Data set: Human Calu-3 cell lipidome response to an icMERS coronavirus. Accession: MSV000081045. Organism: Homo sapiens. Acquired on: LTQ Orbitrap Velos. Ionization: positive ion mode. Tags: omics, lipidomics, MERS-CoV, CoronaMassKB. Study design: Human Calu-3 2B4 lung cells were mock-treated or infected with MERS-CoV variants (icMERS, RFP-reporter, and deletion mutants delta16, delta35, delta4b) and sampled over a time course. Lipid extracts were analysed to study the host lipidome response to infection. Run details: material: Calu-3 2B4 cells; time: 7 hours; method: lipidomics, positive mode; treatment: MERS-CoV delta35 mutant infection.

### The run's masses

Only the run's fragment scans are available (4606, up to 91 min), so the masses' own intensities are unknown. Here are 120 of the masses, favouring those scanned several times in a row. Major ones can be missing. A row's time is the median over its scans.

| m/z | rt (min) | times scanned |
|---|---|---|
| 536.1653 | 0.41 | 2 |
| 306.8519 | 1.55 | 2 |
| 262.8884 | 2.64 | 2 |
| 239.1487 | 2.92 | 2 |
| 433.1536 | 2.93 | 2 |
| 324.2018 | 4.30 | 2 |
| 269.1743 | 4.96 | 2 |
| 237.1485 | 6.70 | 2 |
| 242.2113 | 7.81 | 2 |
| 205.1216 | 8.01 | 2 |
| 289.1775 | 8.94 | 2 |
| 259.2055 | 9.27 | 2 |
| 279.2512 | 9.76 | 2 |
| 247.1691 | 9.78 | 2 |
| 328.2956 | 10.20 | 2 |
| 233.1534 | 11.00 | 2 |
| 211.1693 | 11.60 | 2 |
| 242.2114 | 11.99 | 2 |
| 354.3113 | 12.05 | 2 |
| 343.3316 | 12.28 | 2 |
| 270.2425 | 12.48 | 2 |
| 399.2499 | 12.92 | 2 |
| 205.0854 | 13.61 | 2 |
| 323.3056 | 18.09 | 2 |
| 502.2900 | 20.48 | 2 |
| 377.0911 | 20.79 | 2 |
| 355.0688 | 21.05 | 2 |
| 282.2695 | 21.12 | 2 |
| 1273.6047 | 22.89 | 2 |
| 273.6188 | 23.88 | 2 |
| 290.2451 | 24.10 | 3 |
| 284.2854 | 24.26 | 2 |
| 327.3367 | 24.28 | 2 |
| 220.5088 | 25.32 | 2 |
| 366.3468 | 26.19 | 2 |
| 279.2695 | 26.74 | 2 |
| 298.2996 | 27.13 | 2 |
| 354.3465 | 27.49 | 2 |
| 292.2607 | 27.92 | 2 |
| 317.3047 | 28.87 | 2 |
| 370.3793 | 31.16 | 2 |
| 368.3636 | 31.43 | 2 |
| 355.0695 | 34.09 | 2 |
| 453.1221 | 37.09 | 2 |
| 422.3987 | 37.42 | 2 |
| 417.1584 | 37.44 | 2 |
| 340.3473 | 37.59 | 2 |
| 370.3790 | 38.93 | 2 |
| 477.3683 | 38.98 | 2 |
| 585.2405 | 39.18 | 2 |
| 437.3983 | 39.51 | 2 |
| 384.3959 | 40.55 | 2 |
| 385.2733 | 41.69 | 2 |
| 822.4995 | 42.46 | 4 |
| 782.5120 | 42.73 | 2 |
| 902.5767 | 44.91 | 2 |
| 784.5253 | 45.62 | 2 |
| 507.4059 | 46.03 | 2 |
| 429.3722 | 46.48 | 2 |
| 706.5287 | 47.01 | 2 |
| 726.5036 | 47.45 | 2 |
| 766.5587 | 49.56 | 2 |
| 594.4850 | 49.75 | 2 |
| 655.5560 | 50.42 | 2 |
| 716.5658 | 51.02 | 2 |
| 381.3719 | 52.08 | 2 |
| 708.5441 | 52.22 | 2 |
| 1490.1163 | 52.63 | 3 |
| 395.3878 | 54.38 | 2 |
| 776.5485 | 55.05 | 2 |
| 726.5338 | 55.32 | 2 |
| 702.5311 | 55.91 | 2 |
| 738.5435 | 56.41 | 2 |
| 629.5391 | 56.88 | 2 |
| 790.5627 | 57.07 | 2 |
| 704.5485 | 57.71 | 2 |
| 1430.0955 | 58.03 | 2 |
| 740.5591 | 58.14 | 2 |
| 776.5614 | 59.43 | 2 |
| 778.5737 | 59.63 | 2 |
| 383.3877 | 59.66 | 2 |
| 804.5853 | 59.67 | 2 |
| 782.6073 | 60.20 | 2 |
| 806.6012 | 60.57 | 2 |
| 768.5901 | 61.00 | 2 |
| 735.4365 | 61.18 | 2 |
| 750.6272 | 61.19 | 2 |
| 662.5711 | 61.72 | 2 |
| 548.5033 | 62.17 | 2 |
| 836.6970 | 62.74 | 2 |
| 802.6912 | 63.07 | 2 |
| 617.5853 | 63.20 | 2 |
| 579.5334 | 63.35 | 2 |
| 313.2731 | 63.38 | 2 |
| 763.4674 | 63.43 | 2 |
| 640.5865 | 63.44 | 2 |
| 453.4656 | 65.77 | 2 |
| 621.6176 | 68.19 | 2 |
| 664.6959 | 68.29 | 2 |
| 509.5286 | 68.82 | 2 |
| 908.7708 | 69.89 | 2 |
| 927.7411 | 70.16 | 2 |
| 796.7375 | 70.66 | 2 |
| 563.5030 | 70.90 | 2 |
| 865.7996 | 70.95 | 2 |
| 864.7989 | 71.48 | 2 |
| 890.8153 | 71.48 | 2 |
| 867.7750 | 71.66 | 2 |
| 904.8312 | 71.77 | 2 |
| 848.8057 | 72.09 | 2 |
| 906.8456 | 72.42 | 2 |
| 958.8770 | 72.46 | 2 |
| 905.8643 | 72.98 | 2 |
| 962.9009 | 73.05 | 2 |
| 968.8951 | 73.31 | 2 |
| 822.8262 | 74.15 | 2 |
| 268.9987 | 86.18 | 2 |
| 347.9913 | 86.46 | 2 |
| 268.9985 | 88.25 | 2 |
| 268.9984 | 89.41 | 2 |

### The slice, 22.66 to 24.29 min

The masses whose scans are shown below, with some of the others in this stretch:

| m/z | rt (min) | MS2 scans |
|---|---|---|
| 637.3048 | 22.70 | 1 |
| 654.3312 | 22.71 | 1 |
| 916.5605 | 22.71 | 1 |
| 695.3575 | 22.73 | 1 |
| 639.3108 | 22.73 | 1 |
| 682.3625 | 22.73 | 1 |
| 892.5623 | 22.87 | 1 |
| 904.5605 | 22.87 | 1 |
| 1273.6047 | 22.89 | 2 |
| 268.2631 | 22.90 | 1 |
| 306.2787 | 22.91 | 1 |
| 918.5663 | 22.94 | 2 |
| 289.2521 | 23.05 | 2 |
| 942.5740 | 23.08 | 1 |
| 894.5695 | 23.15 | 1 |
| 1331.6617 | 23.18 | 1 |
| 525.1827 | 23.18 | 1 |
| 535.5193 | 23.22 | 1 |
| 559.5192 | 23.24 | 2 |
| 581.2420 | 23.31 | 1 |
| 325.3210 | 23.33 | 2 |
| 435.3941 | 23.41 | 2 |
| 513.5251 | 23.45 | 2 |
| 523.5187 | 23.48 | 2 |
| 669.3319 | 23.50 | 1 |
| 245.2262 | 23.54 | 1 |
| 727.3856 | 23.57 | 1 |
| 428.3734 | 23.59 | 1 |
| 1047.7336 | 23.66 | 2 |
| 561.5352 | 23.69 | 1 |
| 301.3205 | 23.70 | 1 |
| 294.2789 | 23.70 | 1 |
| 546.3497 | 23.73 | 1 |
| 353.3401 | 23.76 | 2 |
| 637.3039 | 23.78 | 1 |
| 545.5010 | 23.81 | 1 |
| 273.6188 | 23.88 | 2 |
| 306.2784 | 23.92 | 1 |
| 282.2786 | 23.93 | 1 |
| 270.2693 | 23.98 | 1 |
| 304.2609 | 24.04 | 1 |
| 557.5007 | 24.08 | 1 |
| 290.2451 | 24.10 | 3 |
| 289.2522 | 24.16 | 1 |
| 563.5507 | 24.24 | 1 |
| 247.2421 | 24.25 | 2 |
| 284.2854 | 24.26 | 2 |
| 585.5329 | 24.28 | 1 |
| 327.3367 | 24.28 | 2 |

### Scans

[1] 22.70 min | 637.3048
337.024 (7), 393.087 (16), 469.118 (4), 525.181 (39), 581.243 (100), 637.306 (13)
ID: Ion formula probably C33H51O8P2+. This ion alone may not settle the call.
Peak formulas, by exact mass:
  337.024 C11H15O8P2+
  393.087 C15H23O8P2+
  469.118 C21H27O8P2+
  525.181 C25H35O8P2+
  581.243 C29H43O8P2+
  637.306 C33H51O8P2+ precursor

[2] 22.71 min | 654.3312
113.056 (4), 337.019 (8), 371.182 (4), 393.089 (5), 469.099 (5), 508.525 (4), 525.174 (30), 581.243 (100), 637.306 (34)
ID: Ion C33H54NO8P2+, likely [M+NH4]+ of C33H50O8P2; structure open. A better scan would help confirm this.
Candidates for C33H50O8P2 [M+NH4]+, with the chance of each:
  CC(C)(C)c1ccc(OP2(=O)OCC3(CO2)COP(=O)(Oc2ccc(C(C)(C)C)cc2C(C)(C)C)OC3)c(C(C)(C)C)c1: 0.28
  not listed: 0.72
Peak formulas, by exact mass:
  581.243 C29H43O8P2+
  637.306 C33H51O8P2+

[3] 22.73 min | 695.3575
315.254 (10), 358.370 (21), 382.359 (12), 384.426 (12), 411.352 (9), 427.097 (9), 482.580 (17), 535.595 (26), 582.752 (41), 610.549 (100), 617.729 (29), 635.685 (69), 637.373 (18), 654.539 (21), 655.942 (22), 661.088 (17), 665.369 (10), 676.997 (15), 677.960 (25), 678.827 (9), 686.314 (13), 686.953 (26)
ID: Ion formula probably C35H57N2O8P2+. This ion alone may not settle the call. Much of the strong signal is not assigned to this ion.

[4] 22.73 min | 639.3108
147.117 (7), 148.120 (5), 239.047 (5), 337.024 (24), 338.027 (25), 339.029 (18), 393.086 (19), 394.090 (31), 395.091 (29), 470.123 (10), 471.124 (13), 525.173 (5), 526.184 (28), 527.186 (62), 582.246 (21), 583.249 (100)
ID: Neutral losses: C4H8 to 583.249. Small ions: 147.117 C11H15+. Formula: undetermined. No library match.

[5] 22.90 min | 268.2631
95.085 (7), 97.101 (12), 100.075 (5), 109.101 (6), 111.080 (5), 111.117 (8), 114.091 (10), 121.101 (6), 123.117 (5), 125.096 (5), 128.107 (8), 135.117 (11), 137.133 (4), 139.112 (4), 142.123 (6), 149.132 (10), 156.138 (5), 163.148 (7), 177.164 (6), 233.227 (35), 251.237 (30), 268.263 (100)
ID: Probably FA 17:1 amide, C17H33NO, as [M+H]+.
Peak formulas, by exact mass:
  95.085 C7H11+
  97.101 C7H13+
  100.075 C5H10NO+
  109.101 C8H13+
  111.080 C7H11O+
  111.117 C8H15+
  114.091 C6H12NO+
  121.101 C9H13+
  123.117 C9H15+
  125.096 C8H13O+
  128.107 C7H14NO+
  135.117 C10H15+
  137.133 C10H17+
  139.112 C9H15O+
  142.123 C8H16NO+
  156.138 C9H18NO+
  233.227 C17H29+
  251.237 C17H31O+
  268.263 C17H34NO+ precursor

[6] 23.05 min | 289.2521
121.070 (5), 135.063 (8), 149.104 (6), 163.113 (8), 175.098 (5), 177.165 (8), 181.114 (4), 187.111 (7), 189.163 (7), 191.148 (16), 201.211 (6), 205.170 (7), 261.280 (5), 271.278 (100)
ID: Ion formula probably C20H33O+. Much of the strong signal is not assigned to this ion.

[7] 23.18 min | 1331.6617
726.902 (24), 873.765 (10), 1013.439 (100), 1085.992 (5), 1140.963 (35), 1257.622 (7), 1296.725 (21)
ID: Ion formula probably C65H103O28+.

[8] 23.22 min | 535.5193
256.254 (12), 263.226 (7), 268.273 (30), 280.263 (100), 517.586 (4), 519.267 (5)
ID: Ion formula probably C34H67N2O2+. This ion alone may not settle the call.
Peak formulas, by exact mass:
  280.263 C18H34NO+

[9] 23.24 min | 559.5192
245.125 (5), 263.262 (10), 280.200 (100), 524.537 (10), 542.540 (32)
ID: Ion formula probably C36H67N2O2+. A better scan would help confirm this. Much of the strong signal is not assigned to this ion.

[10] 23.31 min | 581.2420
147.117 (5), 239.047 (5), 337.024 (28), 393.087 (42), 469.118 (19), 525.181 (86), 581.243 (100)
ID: Neutral losses: C4H8 to 525.181. Small ions: 147.117 C11H15+. Formula candidates: C29H43O8P2+, score 0.25. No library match.

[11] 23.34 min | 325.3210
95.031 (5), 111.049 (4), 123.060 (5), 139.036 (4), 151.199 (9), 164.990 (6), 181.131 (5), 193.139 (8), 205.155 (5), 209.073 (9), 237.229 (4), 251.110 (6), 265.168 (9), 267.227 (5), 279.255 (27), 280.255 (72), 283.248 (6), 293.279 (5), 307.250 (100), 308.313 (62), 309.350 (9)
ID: Ion formula probably C20H41N2O+. A better scan would help confirm this. Much of the strong signal is not assigned to this ion.

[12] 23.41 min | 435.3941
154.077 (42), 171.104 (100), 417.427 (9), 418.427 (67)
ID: The ion is C27H51N2O2+. A better scan would help confirm this.
Peak formulas, by exact mass:
  154.077 C12H10+•
  171.104 C12H13N+•

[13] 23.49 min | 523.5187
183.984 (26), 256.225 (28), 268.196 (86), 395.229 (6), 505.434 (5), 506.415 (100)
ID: The ion is C33H67N2O2+. A better scan would help confirm this. Much of the strong signal is not assigned to this ion.

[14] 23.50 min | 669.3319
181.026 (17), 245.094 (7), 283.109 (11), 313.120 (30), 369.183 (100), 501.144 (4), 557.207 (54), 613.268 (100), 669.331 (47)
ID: Neutral losses: C4H8 to 613.268. Formula candidates: C34H55O9P2+, score 0.09. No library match.

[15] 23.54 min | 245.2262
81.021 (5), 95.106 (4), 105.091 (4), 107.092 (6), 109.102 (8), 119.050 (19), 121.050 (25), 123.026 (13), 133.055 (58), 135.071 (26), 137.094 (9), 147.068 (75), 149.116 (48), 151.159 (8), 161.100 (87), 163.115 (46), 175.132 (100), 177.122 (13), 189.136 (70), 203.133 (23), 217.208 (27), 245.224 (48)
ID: The ion is C18H29+. A better scan would help confirm this. Much of the strong signal is not assigned to this ion.

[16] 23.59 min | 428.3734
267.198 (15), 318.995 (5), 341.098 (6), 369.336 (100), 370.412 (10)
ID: Ion formula probably C25H50NO4+.
Peak formulas, by exact mass:
  369.336 C23H45O3+

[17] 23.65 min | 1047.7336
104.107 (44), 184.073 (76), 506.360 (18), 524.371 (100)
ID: The ion is C52H109N2O14P2+. Likely class: Glycerophospholipids.
Peak formulas, by exact mass:
  104.107 C5H14NO+
  184.073 C5H15NO4P+
  506.360 C26H53NO6P+

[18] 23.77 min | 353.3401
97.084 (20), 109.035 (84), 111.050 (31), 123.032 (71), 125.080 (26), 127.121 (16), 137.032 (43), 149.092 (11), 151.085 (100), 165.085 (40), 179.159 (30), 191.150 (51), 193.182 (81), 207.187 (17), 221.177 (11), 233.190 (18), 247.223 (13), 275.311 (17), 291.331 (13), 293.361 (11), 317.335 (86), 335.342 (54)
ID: The ion is C23H45O2+. A better scan would help confirm this. Much of the strong signal is not assigned to this ion.

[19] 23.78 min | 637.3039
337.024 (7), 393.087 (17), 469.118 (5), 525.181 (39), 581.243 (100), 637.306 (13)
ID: Neutral losses: C4H8 to 581.243. Formula candidates: C29H49O15+, score 0.22; C28H46N4NaO11+, score 0.14. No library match.

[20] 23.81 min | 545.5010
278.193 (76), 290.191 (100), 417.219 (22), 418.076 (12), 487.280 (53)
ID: Ion formula probably C33H66N2NaO2+. This ion alone may not settle the call. Much of the strong signal is not assigned to this ion.

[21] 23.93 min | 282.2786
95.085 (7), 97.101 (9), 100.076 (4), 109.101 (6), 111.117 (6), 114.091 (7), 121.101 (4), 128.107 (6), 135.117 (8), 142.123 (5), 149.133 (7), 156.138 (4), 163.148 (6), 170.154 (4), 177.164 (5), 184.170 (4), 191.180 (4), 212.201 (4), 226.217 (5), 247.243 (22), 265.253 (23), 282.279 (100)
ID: Tentatively the lipid FA 18:1 amide (C18H35NO, [M+H]+).
Peak formulas, by exact mass:
  95.085 C7H11+
  97.101 C7H13+
  100.076 C5H10NO+
  109.101 C8H13+
  111.117 C8H15+
  114.091 C6H12NO+
  121.101 C9H13+
  128.107 C7H14NO+
  135.117 C10H15+
  142.123 C8H16NO+
  149.133 C11H17+
  156.138 C9H18NO+
  170.154 C10H20NO+
  184.170 C11H22NO+
  212.201 C13H26NO+
  226.217 C14H28NO+
  247.243 C18H31+
  265.253 C18H33O+
  282.279 C18H36NO+ precursor

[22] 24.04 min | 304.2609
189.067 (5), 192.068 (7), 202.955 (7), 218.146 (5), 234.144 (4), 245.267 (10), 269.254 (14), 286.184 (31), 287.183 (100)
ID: Ion formula probably C18H35NNaO+. This ion alone may not settle the call.

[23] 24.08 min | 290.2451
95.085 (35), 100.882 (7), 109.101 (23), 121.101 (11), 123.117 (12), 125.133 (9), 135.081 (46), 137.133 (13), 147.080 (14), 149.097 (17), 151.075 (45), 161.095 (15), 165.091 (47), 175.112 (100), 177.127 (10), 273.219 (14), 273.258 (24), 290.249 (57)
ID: Neutral losses: NH3 to 273.219. Small ions: 125.133 C9H17+, 123.117 C9H15+, 109.101 C8H13+, 95.085 C7H11+. Formula: undetermined. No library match.

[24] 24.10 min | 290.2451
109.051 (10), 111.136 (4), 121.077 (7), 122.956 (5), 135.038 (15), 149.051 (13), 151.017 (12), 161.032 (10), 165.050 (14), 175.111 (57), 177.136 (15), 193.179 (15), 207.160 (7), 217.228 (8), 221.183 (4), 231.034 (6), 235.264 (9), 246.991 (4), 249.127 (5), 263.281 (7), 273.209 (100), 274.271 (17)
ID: Ion formula probably C17H33NNaO+. This ion alone may not settle the call.

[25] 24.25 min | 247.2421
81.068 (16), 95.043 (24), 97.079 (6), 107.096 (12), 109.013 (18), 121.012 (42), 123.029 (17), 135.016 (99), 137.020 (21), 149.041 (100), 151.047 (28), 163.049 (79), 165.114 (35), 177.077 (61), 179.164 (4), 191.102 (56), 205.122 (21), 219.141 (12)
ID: The ion is C18H31+. A better scan would help confirm this. Much of the strong signal is not assigned to this ion.

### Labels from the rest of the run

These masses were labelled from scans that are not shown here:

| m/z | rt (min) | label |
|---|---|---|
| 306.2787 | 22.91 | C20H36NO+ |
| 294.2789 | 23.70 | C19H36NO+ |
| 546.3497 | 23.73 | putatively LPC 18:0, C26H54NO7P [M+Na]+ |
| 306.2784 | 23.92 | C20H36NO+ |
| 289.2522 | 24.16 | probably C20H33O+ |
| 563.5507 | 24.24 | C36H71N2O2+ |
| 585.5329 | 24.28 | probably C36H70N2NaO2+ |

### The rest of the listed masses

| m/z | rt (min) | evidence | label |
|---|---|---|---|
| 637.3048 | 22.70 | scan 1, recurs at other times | tentatively C33H51O8P2+ (perhaps background, or a peak's tail) |
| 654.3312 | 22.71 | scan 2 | probably C33H50O8P2 [M+NH4]+ |
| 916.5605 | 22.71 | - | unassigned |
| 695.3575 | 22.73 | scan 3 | tentatively C35H57N2O8P2+ (the spectrum may be mixed) |
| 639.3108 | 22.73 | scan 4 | unassigned |
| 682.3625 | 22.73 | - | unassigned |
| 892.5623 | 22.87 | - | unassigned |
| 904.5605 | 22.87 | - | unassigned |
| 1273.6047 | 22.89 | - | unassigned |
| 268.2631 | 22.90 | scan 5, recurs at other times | likely FA 17:1 amide, C17H33NO [M+H]+, usually a lab contaminant (perhaps background, or a peak's tail) |
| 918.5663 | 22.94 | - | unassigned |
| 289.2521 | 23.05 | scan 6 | tentatively C20H33O+ (the spectrum may be mixed) |
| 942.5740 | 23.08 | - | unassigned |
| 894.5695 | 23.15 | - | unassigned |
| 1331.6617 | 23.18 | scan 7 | tentatively C65H103O28+ |
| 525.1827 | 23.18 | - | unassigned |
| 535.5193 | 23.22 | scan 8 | tentatively C34H67N2O2+ |
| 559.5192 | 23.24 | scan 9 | tentatively C36H67N2O2+ (the spectrum may be mixed) |
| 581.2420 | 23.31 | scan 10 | unassigned |
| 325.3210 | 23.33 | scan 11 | tentatively C20H41N2O+ (the spectrum may be mixed) |
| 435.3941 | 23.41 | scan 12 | probably C27H51N2O2+ |
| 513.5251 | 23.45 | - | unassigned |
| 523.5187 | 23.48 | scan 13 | probably C33H67N2O2+ (the spectrum may be mixed) |
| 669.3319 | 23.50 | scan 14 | unassigned |
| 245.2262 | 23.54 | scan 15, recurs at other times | probably C18H29+ (the spectrum may be mixed) (perhaps background, or a peak's tail) |
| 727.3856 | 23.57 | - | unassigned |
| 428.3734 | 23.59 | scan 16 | tentatively C25H50NO4+ |
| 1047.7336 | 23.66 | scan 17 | C52H109N2O14P2+ |
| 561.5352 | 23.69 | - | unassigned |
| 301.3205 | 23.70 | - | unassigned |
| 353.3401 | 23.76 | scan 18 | probably C23H45O2+ (the spectrum may be mixed) |
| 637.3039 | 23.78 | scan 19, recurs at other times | unassigned (perhaps background, or a peak's tail) |
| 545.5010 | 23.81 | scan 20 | tentatively C33H66N2NaO2+ (the spectrum may be mixed) |
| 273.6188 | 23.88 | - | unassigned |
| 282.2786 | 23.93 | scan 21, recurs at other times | tentatively FA 18:1 amide, C18H35NO [M+H]+, usually a lab contaminant (perhaps background, or a peak's tail) |
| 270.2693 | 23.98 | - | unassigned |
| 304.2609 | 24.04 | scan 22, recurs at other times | tentatively C18H35NNaO+ (perhaps background, or a peak's tail) |
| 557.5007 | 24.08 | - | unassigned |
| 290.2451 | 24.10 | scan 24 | tentatively C17H33NNaO+ |
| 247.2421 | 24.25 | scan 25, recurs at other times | probably C18H31+ (the spectrum may be mixed) (perhaps background, or a peak's tail) |
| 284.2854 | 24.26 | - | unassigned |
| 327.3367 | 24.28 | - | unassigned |